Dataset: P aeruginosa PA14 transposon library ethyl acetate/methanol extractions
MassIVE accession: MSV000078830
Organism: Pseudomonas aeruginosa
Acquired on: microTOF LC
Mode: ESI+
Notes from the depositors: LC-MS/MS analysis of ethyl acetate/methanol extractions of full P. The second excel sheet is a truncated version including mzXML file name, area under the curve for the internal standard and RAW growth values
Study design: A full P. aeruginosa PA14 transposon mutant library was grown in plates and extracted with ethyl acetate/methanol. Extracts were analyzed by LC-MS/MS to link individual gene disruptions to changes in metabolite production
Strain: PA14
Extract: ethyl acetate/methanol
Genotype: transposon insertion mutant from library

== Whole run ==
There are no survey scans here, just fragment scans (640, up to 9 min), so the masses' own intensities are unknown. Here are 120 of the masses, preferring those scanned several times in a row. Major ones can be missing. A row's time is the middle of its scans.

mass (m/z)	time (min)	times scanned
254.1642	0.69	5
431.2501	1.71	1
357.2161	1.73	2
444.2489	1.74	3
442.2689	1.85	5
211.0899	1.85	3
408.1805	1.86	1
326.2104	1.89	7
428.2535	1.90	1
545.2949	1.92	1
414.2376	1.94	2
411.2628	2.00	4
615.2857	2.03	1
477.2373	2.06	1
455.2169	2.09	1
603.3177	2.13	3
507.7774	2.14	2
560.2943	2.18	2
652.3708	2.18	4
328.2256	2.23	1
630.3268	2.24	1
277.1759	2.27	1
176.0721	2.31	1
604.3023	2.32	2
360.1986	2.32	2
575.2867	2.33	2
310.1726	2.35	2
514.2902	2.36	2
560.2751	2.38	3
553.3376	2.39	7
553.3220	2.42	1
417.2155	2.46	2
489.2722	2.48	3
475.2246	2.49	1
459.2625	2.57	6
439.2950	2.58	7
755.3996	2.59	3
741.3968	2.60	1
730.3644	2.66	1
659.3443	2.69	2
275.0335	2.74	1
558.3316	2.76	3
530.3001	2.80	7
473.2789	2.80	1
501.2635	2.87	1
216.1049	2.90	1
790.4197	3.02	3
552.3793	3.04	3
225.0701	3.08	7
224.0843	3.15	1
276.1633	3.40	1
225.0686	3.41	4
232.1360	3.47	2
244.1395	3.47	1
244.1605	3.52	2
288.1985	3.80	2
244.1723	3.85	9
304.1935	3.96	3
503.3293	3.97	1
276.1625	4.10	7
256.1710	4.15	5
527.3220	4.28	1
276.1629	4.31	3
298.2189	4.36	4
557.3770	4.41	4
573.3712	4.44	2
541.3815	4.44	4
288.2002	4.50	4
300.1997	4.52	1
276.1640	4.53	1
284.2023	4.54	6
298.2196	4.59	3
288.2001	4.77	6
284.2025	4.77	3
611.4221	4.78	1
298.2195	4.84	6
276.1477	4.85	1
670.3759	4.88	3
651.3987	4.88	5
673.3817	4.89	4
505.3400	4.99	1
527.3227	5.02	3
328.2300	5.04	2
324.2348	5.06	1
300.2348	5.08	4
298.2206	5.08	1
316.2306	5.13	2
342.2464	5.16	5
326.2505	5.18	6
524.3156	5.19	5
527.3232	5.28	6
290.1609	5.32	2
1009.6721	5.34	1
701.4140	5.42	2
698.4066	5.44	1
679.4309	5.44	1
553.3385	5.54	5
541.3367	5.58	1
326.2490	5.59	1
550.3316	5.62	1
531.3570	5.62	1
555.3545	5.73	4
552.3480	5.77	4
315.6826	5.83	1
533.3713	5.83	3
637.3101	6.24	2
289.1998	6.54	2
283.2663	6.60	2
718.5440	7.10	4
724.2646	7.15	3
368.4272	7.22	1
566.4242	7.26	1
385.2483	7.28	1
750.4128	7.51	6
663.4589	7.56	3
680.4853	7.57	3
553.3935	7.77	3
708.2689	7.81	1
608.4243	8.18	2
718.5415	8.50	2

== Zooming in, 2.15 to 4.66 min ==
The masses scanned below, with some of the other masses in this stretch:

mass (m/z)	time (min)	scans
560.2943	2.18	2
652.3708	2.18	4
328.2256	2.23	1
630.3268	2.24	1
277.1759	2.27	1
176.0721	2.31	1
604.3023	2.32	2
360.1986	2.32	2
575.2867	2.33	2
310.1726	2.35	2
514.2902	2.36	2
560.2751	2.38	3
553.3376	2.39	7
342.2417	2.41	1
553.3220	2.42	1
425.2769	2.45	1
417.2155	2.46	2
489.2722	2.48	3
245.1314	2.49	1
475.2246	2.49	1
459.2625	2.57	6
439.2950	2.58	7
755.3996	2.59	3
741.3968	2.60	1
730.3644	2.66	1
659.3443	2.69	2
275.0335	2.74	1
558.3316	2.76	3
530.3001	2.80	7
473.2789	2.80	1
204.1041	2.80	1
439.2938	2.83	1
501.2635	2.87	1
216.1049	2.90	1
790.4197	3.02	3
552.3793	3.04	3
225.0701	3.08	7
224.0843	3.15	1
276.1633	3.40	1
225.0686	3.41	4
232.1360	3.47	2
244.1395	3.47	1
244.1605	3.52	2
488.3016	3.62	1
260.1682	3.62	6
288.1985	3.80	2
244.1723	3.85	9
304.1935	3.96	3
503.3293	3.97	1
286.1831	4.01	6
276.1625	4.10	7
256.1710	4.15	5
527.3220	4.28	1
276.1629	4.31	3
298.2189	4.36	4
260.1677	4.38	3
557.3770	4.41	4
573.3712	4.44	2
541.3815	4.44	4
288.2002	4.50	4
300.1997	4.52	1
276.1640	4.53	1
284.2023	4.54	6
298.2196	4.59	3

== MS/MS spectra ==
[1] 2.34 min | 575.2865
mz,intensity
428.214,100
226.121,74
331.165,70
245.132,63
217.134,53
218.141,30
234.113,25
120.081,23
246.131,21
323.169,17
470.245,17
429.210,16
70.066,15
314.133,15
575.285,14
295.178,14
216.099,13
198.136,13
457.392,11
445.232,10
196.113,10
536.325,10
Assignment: [M+H]+ of C27H38N6O8; probably NC(=O)CCC(NC(=O)C1CCCN1C(=O)C1CCCN1C(=O)C(N)Cc1ccccc1)C(=O)NC(CO)C(=O)O or a near isomer. Likely class: Polypeptides. This scan alone may not settle the call.
Peaks: 70.066 = C4H8N+; 120.081 = C8H10N+; 196.113 = C14H14N+; 198.136 = C8H16N5O+; 216.099 = C8H14N3O4+; 217.134 = C13H17N2O+; 234.113 = C13H16NO3+; 245.132 = C19H17+; 246.131 = C11H20NO5+; 575.285 = C27H39N6O8+ (precursor)

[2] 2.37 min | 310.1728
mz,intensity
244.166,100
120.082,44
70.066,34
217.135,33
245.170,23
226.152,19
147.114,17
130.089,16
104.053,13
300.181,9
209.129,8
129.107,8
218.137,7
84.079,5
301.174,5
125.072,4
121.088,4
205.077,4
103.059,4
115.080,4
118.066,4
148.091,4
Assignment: Tentative composition C19H21FN3+. This scan alone may not settle the call. Much of the strong signal is not assigned to this ion.

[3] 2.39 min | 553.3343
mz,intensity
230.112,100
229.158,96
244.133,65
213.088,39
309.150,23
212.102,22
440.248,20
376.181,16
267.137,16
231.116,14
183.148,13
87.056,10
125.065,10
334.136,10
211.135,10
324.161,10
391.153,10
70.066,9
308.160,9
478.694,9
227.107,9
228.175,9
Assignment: C26H45N6O7+; most likely C26H44N6O7 as [M+H]+. No structure assigned. This scan alone may not settle the call.
Peaks: 70.066 = C4H8N+; 87.056 = C3H7N2O+; 211.135 = C12H19O3+; 212.102 = C9H14N3O3+; 228.175 = C16H22N+; 229.158 = C16H21O+; 230.112 = C9H16N3O4+; 244.133 = C15H18NO2+; 309.150 = C9H21N6O6+; 334.136 = C11H20N5O7+; 376.181 = C14H26N5O7+; 440.248 = C20H34N5O6+
Possible structures for C26H44N6O7 [M+H]+ (probability): CC(C)CC(N)C(=O)N1CCCC1C(=O)NC(C(=O)N1CCCC1C(=O)NC(CCC(N)=O)C(=O)O)C(C)C 27%; CCC(C)C(N)C(=O)N1CCCC1C(=O)NC(C(=O)N1CCCC1C(=O)NC(CCC(N)=O)C(=O)O)C(C)C (in silico) 6%; none of these 67%

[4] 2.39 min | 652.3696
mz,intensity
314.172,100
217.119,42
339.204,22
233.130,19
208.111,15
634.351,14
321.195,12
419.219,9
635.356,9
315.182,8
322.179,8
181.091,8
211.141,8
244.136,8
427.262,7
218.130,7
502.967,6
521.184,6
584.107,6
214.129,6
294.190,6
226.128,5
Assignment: Tentative composition C30H50N7O9+. This scan alone may not settle the call.
Peaks: 208.111 = C15H14N+; 211.141 = C6H19N4O4+; 214.129 = C8H16N5O2+; 218.130 = C12H16N3O+; 634.351 = C30H48N7O8+

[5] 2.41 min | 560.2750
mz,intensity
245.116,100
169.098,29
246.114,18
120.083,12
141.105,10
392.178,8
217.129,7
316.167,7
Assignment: [M+H]+ of C27H37N5O8; probably CC(N)C(=O)N1CCCC1C(=O)NC(Cc1ccccc1)C(=O)N1CCCC1C(=O)NC(CCC(=O)O)C(=O)O or a near isomer. Likely class: Polypeptides.
Peaks: 169.098 = C8H13N2O2+; 217.129 = C8H17N4O3+; 246.114 = C14H16NO3+

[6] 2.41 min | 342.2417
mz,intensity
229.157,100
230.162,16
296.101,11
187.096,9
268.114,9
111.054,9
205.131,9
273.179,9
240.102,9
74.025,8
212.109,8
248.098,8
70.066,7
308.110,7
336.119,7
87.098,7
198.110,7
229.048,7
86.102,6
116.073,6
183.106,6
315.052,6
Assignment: Tentatively diprotin A, CCC(C)C(N)C(=O)N1CCCC1C(=O)NC(C(=O)O)C(C)CC or a related isomer (C17H31N3O4, [M+H]+). This scan alone may not settle the call.
Peaks: 70.066 = C4H8N+; 74.025 = C2H4NO2+; 111.054 = C5H7N2O+; 187.096 = C9H15O4+; 198.110 = C10H16NO3+; 273.179 = C13H25N2O4+
Possible structures for C17H31N3O4 [M+H]+ (probability): diprotin A, CCC(C)C(N)C(=O)N1CCCC1C(=O)NC(C(=O)O)C(C)CC 35%; Ile-Pro-Leu, CCC(C)C(N)C(=O)N1CCCC1C(=O)NC(CC(C)C)C(=O)O 8%; none of these 57%

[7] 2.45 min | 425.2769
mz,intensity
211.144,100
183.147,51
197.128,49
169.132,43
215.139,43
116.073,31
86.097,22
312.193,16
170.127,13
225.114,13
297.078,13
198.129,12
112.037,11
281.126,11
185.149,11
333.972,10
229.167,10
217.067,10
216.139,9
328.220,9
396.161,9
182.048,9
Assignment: C21H37N4O5+; most likely C21H36N4O5 as [M+H]+. No structure assigned. This scan alone may not settle the call.
Peaks: 86.097 = C5H12N+; 169.132 = C9H17N2O+; 170.127 = C8H16N3O+; 197.128 = C10H17N2O2+; 211.144 = C11H19N2O2+; 215.139 = C10H19N2O3+; 216.139 = C14H18NO+; 281.126 = C12H17N4O4+; 328.220 = C16H30N3O4+
Possible structures for C21H36N4O5 [M+H]+ (probability): CC(C)CC(N)C(=O)N1CCCC1C(=O)NC(C(=O)N1CCCC1C(=O)O)C(C)C (in silico) 13%; CCC(C)C(N)C(=O)N1CCCC1C(=O)NC(C(=O)N1CCCC1C(=O)O)C(C)C (in silico) 4%; none of these 83%

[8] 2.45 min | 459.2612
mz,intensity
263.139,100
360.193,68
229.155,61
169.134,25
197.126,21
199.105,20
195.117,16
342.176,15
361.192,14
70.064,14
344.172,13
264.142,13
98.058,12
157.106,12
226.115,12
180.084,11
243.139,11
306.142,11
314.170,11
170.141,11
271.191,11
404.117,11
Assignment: Tentative composition C24H35N4O5+. This scan alone may not settle the call.
Peaks: 70.064 = C4H8N+; 169.134 = C9H17N2O+; 195.117 = C15H15+; 229.155 = C11H21N2O3+; 243.139 = C16H19O2+; 263.139 = C14H19N2O3+; 306.142 = C15H20N3O4+; 314.170 = C14H24N3O5+; 360.193 = C19H26N3O4+; 361.192 = C23H25N2O2+
Possible structures for C24H34N4O5 [M+H]+ (probability): CC(C)C(N)C(=O)N1CCCC1C(=O)N1CCCC1C(=O)NC(Cc1ccccc1)C(=O)O (in silico) 7%; CC(C)C(NC(=O)C1CCCN1)C(=O)N1CCCC1C(=O)NC(Cc1ccccc1)C(=O)O (in silico) 3%; none of these 90%

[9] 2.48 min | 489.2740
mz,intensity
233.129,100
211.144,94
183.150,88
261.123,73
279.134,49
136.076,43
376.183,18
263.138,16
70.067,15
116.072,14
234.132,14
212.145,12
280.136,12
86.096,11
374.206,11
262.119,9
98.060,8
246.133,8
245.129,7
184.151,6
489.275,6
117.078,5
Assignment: Tentatively CC(C)CC(N)C(=O)N1CCCC1C(=O)NC(Cc1ccc(O)cc1)C(=O)N1CCCC1C(=O)O or a related isomer (C25H36N4O6, [M+H]+). Likely class: Polypeptides. This scan alone may not settle the call.
Peaks: 70.067 = C4H8N+; 86.096 = C5H12N+; 98.060 = C5H8NO+; 116.072 = C5H10NO2+; 136.076 = C8H10NO+; 183.150 = C10H19N2O+; 211.144 = C11H19N2O2+; 212.145 = C15H18N+; 233.129 = C13H17N2O2+; 245.129 = C14H17N2O2+; 246.133 = C11H20NO5+; 261.123 = C14H17N2O3+; 263.138 = C14H19N2O3+; 279.134 = C14H19N2O4+; 374.206 = C20H28N3O4+; 376.183 = C19H26N3O5+; 489.275 = C25H37N4O6+ (precursor)
Possible structures for C25H36N4O6 [M+H]+ (probability): CC(C)CC(N)C(=O)N1CCCC1C(=O)NC(Cc1ccc(O)cc1)C(=O)N1CCCC1C(=O)O 27%; CCC(C)C(N)C(=O)N1CCCC1C(=O)NC(Cc1ccc(O)cc1)C(=O)N1CCCC1C(=O)O (in silico) 4%; none of these 69%

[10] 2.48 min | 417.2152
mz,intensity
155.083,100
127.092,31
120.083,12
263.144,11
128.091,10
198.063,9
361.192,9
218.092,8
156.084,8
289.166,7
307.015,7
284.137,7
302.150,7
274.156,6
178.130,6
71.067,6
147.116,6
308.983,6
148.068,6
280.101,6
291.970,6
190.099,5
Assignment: C21H29N4O5+; most likely C21H28N4O5 as [M+H]+. No structure assigned. Likely class: Polypeptides. This scan alone may not settle the call.
Peaks: 147.116 = C11H15+; 155.083 = C7H11N2O2+; 218.092 = C11H12N3O2+; 263.144 = C19H19O+; 284.137 = C16H18N3O2+; 289.166 = C15H21N4O2+; 302.150 = C16H20N3O3+
Possible structures for C21H28N4O5 [M+H]+ (probability): NCC(=O)N1CCCC1C(=O)NC(Cc1ccccc1)C(=O)N1CCCC1C(=O)O (in silico) 12%; none of these 88%

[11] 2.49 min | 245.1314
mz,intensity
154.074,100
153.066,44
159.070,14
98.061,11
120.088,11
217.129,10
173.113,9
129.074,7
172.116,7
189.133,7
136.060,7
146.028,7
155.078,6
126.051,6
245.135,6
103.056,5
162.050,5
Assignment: C14H17N2O2+; most likely C14H16N2O2 as [M+H]+. No structure assigned. This scan alone may not settle the call.
Peaks: 98.061 = C5H8NO+; 103.056 = C8H7+; 153.066 = C7H9N2O2+

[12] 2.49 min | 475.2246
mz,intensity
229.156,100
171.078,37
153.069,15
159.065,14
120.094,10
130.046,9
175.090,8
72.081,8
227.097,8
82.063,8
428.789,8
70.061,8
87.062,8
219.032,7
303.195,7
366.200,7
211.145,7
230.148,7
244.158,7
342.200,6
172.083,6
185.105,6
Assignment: C20H35N4O7S+; most likely C20H34N4O7S as [M+H]+. No structure assigned. This scan alone may not settle the call.
Peaks: 72.081 = C4H10N+; 82.063 = C5H8N+; 175.090 = C7H15N2OS+; 211.145 = C11H19N2O2+; 229.156 = C11H21N2O3+; 230.148 = C10H20N3O3+; 342.200 = C16H28N3O5+; 366.200 = C18H28N3O5+
Possible structures for C20H34N4O7S [M+H]+ (probability): CCC(C)C(NC(=O)C1CCCN1C(=O)C(CCSC)NC(=O)C(N)CC(=O)O)C(=O)O (in silico) 8%; CSCCC(NC(=O)C(N)CC(=O)O)C(=O)N1CCCC1C(=O)NC(CC(C)C)C(=O)O (in silico) 3%; none of these 89%

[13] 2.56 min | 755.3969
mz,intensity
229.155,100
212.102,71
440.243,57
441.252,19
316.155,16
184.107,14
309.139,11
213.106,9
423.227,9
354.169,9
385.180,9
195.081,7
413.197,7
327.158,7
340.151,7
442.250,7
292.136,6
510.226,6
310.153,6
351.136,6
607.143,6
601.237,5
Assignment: C33H55N8O12+; most likely C33H54N8O12 as [M+H]+. No structure assigned.
Peaks: 195.081 = C14H11O+; 212.102 = C9H14N3O3+; 229.155 = C11H21N2O3+

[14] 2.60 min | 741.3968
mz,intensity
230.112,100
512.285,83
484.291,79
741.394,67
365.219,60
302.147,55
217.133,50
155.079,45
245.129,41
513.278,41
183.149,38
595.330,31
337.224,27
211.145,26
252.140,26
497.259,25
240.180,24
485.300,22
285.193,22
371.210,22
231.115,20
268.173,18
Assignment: Tentative composition C36H53N8O9+.
Peaks: 183.149 = C10H19N2O+; 211.145 = C11H19N2O2+; 217.133 = C13H17N2O+; 285.193 = C13H25N4O3+; 741.394 = C36H53N8O9+ (precursor)
Possible structures for C36H52N8O9 [M+H]+ (probability): CCC(C)C(NC(=O)C1CCCN1C(=O)CNC(=O)C1CCCN1C(=O)C(N)Cc1ccccc1)C(=O)N1CCCC1C(=O)NC(CC(N)=O)C(=O)O 31%; none of these 69%

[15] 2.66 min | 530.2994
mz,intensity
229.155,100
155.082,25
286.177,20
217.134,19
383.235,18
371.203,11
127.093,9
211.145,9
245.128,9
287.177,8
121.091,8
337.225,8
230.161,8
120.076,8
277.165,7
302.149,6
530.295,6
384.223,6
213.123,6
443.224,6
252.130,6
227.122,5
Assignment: Tentatively CCC(C)C(NC(=O)C1CCCN1C(=O)CNC(=O)C1CCCN1C(=O)C(N)Cc1ccccc1)C(=O)O or a related isomer (C27H39N5O6, [M+H]+). Likely class: Polypeptides. This scan alone may not settle the call.
Peaks: 120.076 = C3H10N3O2+; 155.082 = C7H11N2O2+; 211.145 = C11H19N2O2+; 213.123 = C10H17N2O3+; 217.134 = C13H17N2O+; 227.122 = C7H19N2O6+; 229.155 = C11H21N2O3+; 245.128 = C14H17N2O2+; 252.130 = C7H18N5O5+; 383.235 = C23H31N2O3+; 384.223 = C17H30N5O5+; 443.224 = C23H31N4O5+; 530.295 = C27H40N5O6+ (precursor)
Possible structures for C27H39N5O6 [M+H]+ (probability): CCC(C)C(NC(=O)C1CCCN1C(=O)CNC(=O)C1CCCN1C(=O)C(N)Cc1ccccc1)C(=O)O 33%; CC(C)CC(NC(=O)C1CCCN1C(=O)CNC(=O)C1CCCN1C(=O)C(N)Cc1ccccc1)C(=O)O (in silico) 7%; CCC(C)C(NC(=O)C1CCCN1C(=O)C(Cc1ccccc1)NC(=O)C1CCCN1C(=O)CN)C(=O)O 3%; none of these 57%

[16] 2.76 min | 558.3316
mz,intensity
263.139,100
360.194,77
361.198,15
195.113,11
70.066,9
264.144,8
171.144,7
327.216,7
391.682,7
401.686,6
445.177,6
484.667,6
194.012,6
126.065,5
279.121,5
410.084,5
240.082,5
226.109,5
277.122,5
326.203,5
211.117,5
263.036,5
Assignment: Tentatively CC(C)C(N)C(=O)NC(C(=O)N1CCCC1C(=O)N1CCCC1C(=O)NC(Cc1ccccc1)C(=O)O)C(C)C or a related isomer (C29H43N5O6, [M+H]+). This scan alone may not settle the call.
Peaks: 70.066 = C4H8N+; 126.065 = C5H8N3O+; 195.113 = C10H15N2O2+; 240.082 = C18H10N+; 263.139 = C14H19N2O3+; 277.122 = C19H17O2+; 326.203 = C11H28N5O6+; 360.194 = C19H26N3O4+

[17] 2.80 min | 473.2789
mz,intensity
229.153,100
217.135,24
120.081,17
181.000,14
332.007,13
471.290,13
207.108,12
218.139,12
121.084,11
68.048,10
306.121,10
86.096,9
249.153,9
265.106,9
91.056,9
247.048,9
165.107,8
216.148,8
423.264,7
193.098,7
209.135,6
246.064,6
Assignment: C25H37N4O5+; most likely C25H36N4O5 as [M+H]+. No structure assigned. Likely class: Polypeptides. This scan alone may not settle the call.
Peaks: 68.048 = C4H6N+; 86.096 = C5H12N+; 91.056 = C7H7+; 120.081 = C8H10N+; 193.098 = C10H13N2O2+; 207.108 = C6H15N4O4+; 216.148 = C13H18N3+; 217.135 = C13H17N2O+; 229.153 = C11H21N2O3+; 249.153 = C9H21N4O4+; 265.106 = C14H17O5+; 423.264 = C21H35N4O5+
Possible structures for C25H36N4O5 [M+H]+ (probability): CCC(C)C(NC(=O)C1CCCN1C(=O)C(Cc1ccccc1)NC(=O)C1CCCN1)C(=O)O (in silico) 15%; CC(C)CC(NC(=O)C1CCCN1C(=O)C(Cc1ccccc1)NC(=O)C1CCCN1)C(=O)O (in silico) 3%; none of these 82%

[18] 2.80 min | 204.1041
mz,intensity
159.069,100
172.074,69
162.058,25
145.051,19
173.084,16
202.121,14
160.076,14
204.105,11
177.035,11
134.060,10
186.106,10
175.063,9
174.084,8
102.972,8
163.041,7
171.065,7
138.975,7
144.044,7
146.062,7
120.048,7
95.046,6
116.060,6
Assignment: Reads as calcium adduct ion (CaC9H19NNa+).

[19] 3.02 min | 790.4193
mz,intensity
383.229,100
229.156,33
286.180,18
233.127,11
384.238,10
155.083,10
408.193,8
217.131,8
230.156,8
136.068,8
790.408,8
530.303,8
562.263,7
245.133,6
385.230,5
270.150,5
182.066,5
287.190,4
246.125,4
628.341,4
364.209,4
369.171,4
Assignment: C41H56N7O9+; most likely C41H55N7O9 as [M+H]+. No structure assigned. This scan alone may not settle the call.
Peaks: 155.083 = C7H11N2O2+; 229.156 = C11H21N2O3+; 230.156 = C15H20NO+; 233.127 = C13H17N2O2+; 246.125 = C13H16N3O2+; 287.190 = C16H23N4O+; 790.408 = C41H56N7O9+ (precursor)
Possible structures for C41H55N7O9 [M+H]+ (probability): CCC(C)C(NC(=O)C1CCCN1C(=O)CNC(=O)C1CCCN1C(=O)C(Cc1ccccc1)NC(=O)C1CCCN1C(=O)C(N)Cc1ccc(O)cc1)C(=O)O 44%; none of these 56%

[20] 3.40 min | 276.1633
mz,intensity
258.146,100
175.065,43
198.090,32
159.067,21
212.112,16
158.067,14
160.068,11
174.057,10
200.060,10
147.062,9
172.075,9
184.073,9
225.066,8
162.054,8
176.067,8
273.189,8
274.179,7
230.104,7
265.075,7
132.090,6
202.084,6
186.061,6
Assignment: Tentative composition C16H22NO3+. This scan alone may not settle the call.
Peaks: 162.054 = C9H8NO2+; 172.075 = C11H10NO+; 174.057 = C10H8NO2+; 198.090 = C13H12NO+; 202.084 = C12H12NO2+; 258.146 = C16H20NO2+

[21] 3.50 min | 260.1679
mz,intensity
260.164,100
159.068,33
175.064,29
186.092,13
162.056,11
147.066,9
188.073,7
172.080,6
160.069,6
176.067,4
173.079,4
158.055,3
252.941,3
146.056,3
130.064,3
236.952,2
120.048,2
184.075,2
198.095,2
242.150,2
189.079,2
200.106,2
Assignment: Reads as calcium adduct ion (CaC15H26N+).

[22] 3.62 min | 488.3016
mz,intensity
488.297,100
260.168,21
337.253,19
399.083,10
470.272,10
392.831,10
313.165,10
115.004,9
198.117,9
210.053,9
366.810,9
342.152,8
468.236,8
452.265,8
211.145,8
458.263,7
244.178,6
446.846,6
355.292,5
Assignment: Tentative composition C26H43NNaO6+. This scan alone may not settle the call.

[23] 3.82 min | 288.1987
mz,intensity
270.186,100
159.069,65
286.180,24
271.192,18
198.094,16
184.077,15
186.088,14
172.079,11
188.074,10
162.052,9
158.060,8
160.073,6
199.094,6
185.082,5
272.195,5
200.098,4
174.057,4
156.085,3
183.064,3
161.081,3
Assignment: The ion is C18H26NO2+. This scan alone may not settle the call.
Peaks: 158.060 = C10H8NO+; 270.186 = C18H24NO+

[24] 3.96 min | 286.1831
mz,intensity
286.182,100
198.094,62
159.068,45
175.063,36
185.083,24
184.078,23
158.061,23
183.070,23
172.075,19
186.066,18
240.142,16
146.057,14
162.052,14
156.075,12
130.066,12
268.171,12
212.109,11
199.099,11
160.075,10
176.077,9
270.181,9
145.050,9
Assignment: The ion is C18H24NO2+. Likely class: Quinolines and derivatives.
Peaks: 130.066 = C9H8N+; 158.061 = C10H8NO+; 160.075 = C10H10NO+; 172.075 = C11H10NO+; 184.078 = C12H10NO+; 212.109 = C14H14NO+; 268.171 = C18H22NO+; 286.182 = C18H24NO2+ (precursor)

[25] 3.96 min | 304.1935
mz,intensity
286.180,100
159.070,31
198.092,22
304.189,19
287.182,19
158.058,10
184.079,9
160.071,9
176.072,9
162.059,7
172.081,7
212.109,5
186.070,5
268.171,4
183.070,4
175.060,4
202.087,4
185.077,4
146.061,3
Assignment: Tentative composition C18H26NO3+.
Peaks: 158.058 = C10H8NO+; 176.072 = C10H10NO2+; 268.171 = C18H22NO+; 286.180 = C18H24NO2+; 304.189 = C18H26NO3+ (precursor)

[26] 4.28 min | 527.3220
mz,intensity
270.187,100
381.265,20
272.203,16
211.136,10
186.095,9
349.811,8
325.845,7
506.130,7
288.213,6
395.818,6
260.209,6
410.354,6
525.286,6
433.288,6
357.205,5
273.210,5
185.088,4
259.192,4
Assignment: Tentative composition C26H48NaO9+. Much of the strong signal is not assigned to this ion.

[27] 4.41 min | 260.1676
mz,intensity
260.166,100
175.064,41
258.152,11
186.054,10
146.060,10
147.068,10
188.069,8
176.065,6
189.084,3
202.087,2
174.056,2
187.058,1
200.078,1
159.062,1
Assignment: C16H22NO2+; most likely C16H21NO2 as [M+H]+. No structure assigned.
Peaks: 146.060 = C9H8NO+; 174.056 = C10H8NO2+; 188.069 = C11H10NO2+; 202.087 = C12H12NO2+; 260.166 = C16H22NO2+ (precursor)
Possible structures for C16H21NO2 [M+H]+ (probability): 2-heptyl-3-hydroxy-4(1H)-Quinolone, CCCCCCCc1nc2ccccc2c(O)c1O 38%; none of these 62%

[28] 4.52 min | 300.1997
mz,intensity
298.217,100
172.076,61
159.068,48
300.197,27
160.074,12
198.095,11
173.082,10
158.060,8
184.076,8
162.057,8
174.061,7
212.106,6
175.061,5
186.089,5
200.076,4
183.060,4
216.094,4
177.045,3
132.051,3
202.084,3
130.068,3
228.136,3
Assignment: Reads as calcium adduct ion (CaC18H30N+).

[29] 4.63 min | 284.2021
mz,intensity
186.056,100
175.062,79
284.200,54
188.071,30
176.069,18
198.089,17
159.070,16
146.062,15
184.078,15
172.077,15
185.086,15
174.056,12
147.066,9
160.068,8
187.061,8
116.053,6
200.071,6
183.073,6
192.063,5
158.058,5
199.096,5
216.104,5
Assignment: Reads as calcium adduct ion (CaC13H30N3O+).

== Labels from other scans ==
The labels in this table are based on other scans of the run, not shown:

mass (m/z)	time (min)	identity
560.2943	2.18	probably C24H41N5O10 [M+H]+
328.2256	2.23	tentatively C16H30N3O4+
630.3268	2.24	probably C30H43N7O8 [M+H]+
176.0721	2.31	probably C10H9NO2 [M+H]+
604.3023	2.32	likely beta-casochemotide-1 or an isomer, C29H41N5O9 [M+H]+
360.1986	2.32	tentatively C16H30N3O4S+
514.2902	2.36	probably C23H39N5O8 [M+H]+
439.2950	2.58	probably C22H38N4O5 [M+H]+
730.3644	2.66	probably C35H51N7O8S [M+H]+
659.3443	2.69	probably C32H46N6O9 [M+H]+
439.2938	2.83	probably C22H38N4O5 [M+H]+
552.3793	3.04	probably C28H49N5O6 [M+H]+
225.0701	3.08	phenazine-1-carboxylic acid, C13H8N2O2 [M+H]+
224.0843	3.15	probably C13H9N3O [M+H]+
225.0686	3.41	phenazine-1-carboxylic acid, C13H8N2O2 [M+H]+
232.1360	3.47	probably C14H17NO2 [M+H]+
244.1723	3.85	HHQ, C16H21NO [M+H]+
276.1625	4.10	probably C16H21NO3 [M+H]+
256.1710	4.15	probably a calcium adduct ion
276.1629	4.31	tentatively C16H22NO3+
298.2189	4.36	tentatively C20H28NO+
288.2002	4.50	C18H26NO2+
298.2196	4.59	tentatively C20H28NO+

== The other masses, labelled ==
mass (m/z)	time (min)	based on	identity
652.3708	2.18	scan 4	tentatively C30H50N7O9+
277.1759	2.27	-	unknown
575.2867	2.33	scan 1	likely NC(=O)CCC(NC(=O)C1CCCN1C(=O)C1CCCN1C(=O)C(N)Cc1ccccc1)C(=O)NC(CO)C(=O)O or an isomer, C27H38N6O8 [M+H]+
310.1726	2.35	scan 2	tentatively C19H21FN3+ (the spectrum may be mixed)
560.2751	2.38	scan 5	likely CC(N)C(=O)N1CCCC1C(=O)NC(Cc1ccccc1)C(=O)N1CCCC1C(=O)NC(CCC(=O)O)C(=O)O or an isomer, C27H37N5O8 [M+H]+
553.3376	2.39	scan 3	probably C26H44N6O7 [M+H]+
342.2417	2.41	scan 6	tentatively diprotin A or an isomer, C17H31N3O4 [M+H]+
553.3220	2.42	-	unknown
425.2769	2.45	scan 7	probably C21H36N4O5 [M+H]+
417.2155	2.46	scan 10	probably C21H28N4O5 [M+H]+
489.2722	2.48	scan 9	tentatively CC(C)CC(N)C(=O)N1CCCC1C(=O)NC(Cc1ccc(O)cc1)C(=O)N1CCCC1C(=O)O or an isomer, C25H36N4O6 [M+H]+
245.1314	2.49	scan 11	probably C14H16N2O2 [M+H]+
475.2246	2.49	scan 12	probably C20H34N4O7S [M+H]+
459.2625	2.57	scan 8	tentatively C24H35N4O5+
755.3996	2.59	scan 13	probably C33H54N8O12 [M+H]+
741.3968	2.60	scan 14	tentatively C36H53N8O9+
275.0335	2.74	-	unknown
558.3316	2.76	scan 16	tentatively CC(C)C(N)C(=O)NC(C(=O)N1CCCC1C(=O)N1CCCC1C(=O)NC(Cc1ccccc1)C(=O)O)C(C)C or an isomer, C29H43N5O6 [M+H]+
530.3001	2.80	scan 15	tentatively CCC(C)C(NC(=O)C1CCCN1C(=O)CNC(=O)C1CCCN1C(=O)C(N)Cc1ccccc1)C(=O)O or an isomer, C27H39N5O6 [M+H]+
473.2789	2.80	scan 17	probably C25H36N4O5 [M+H]+
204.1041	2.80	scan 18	probably a calcium adduct ion
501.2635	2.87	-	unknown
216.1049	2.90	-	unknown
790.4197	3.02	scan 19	probably C41H55N7O9 [M+H]+
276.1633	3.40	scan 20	tentatively C16H22NO3+
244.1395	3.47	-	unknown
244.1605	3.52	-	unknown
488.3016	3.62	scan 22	tentatively C26H43NNaO6+
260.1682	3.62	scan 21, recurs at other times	probably a calcium adduct ion (perhaps background, or a peak's tail)
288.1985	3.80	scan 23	probably C18H26NO2+
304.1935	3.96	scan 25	tentatively C18H26NO3+
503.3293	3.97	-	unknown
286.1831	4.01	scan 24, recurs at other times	C18H24NO2+ (perhaps background, or a peak's tail)
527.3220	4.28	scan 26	tentatively C26H48NaO9+ (the spectrum may be mixed)
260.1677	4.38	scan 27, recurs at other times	probably C16H21NO2 [M+H]+ (perhaps background, or a peak's tail)
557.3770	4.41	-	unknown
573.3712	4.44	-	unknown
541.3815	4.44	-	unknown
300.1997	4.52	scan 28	probably a calcium adduct ion
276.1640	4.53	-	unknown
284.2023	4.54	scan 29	probably a calcium adduct ion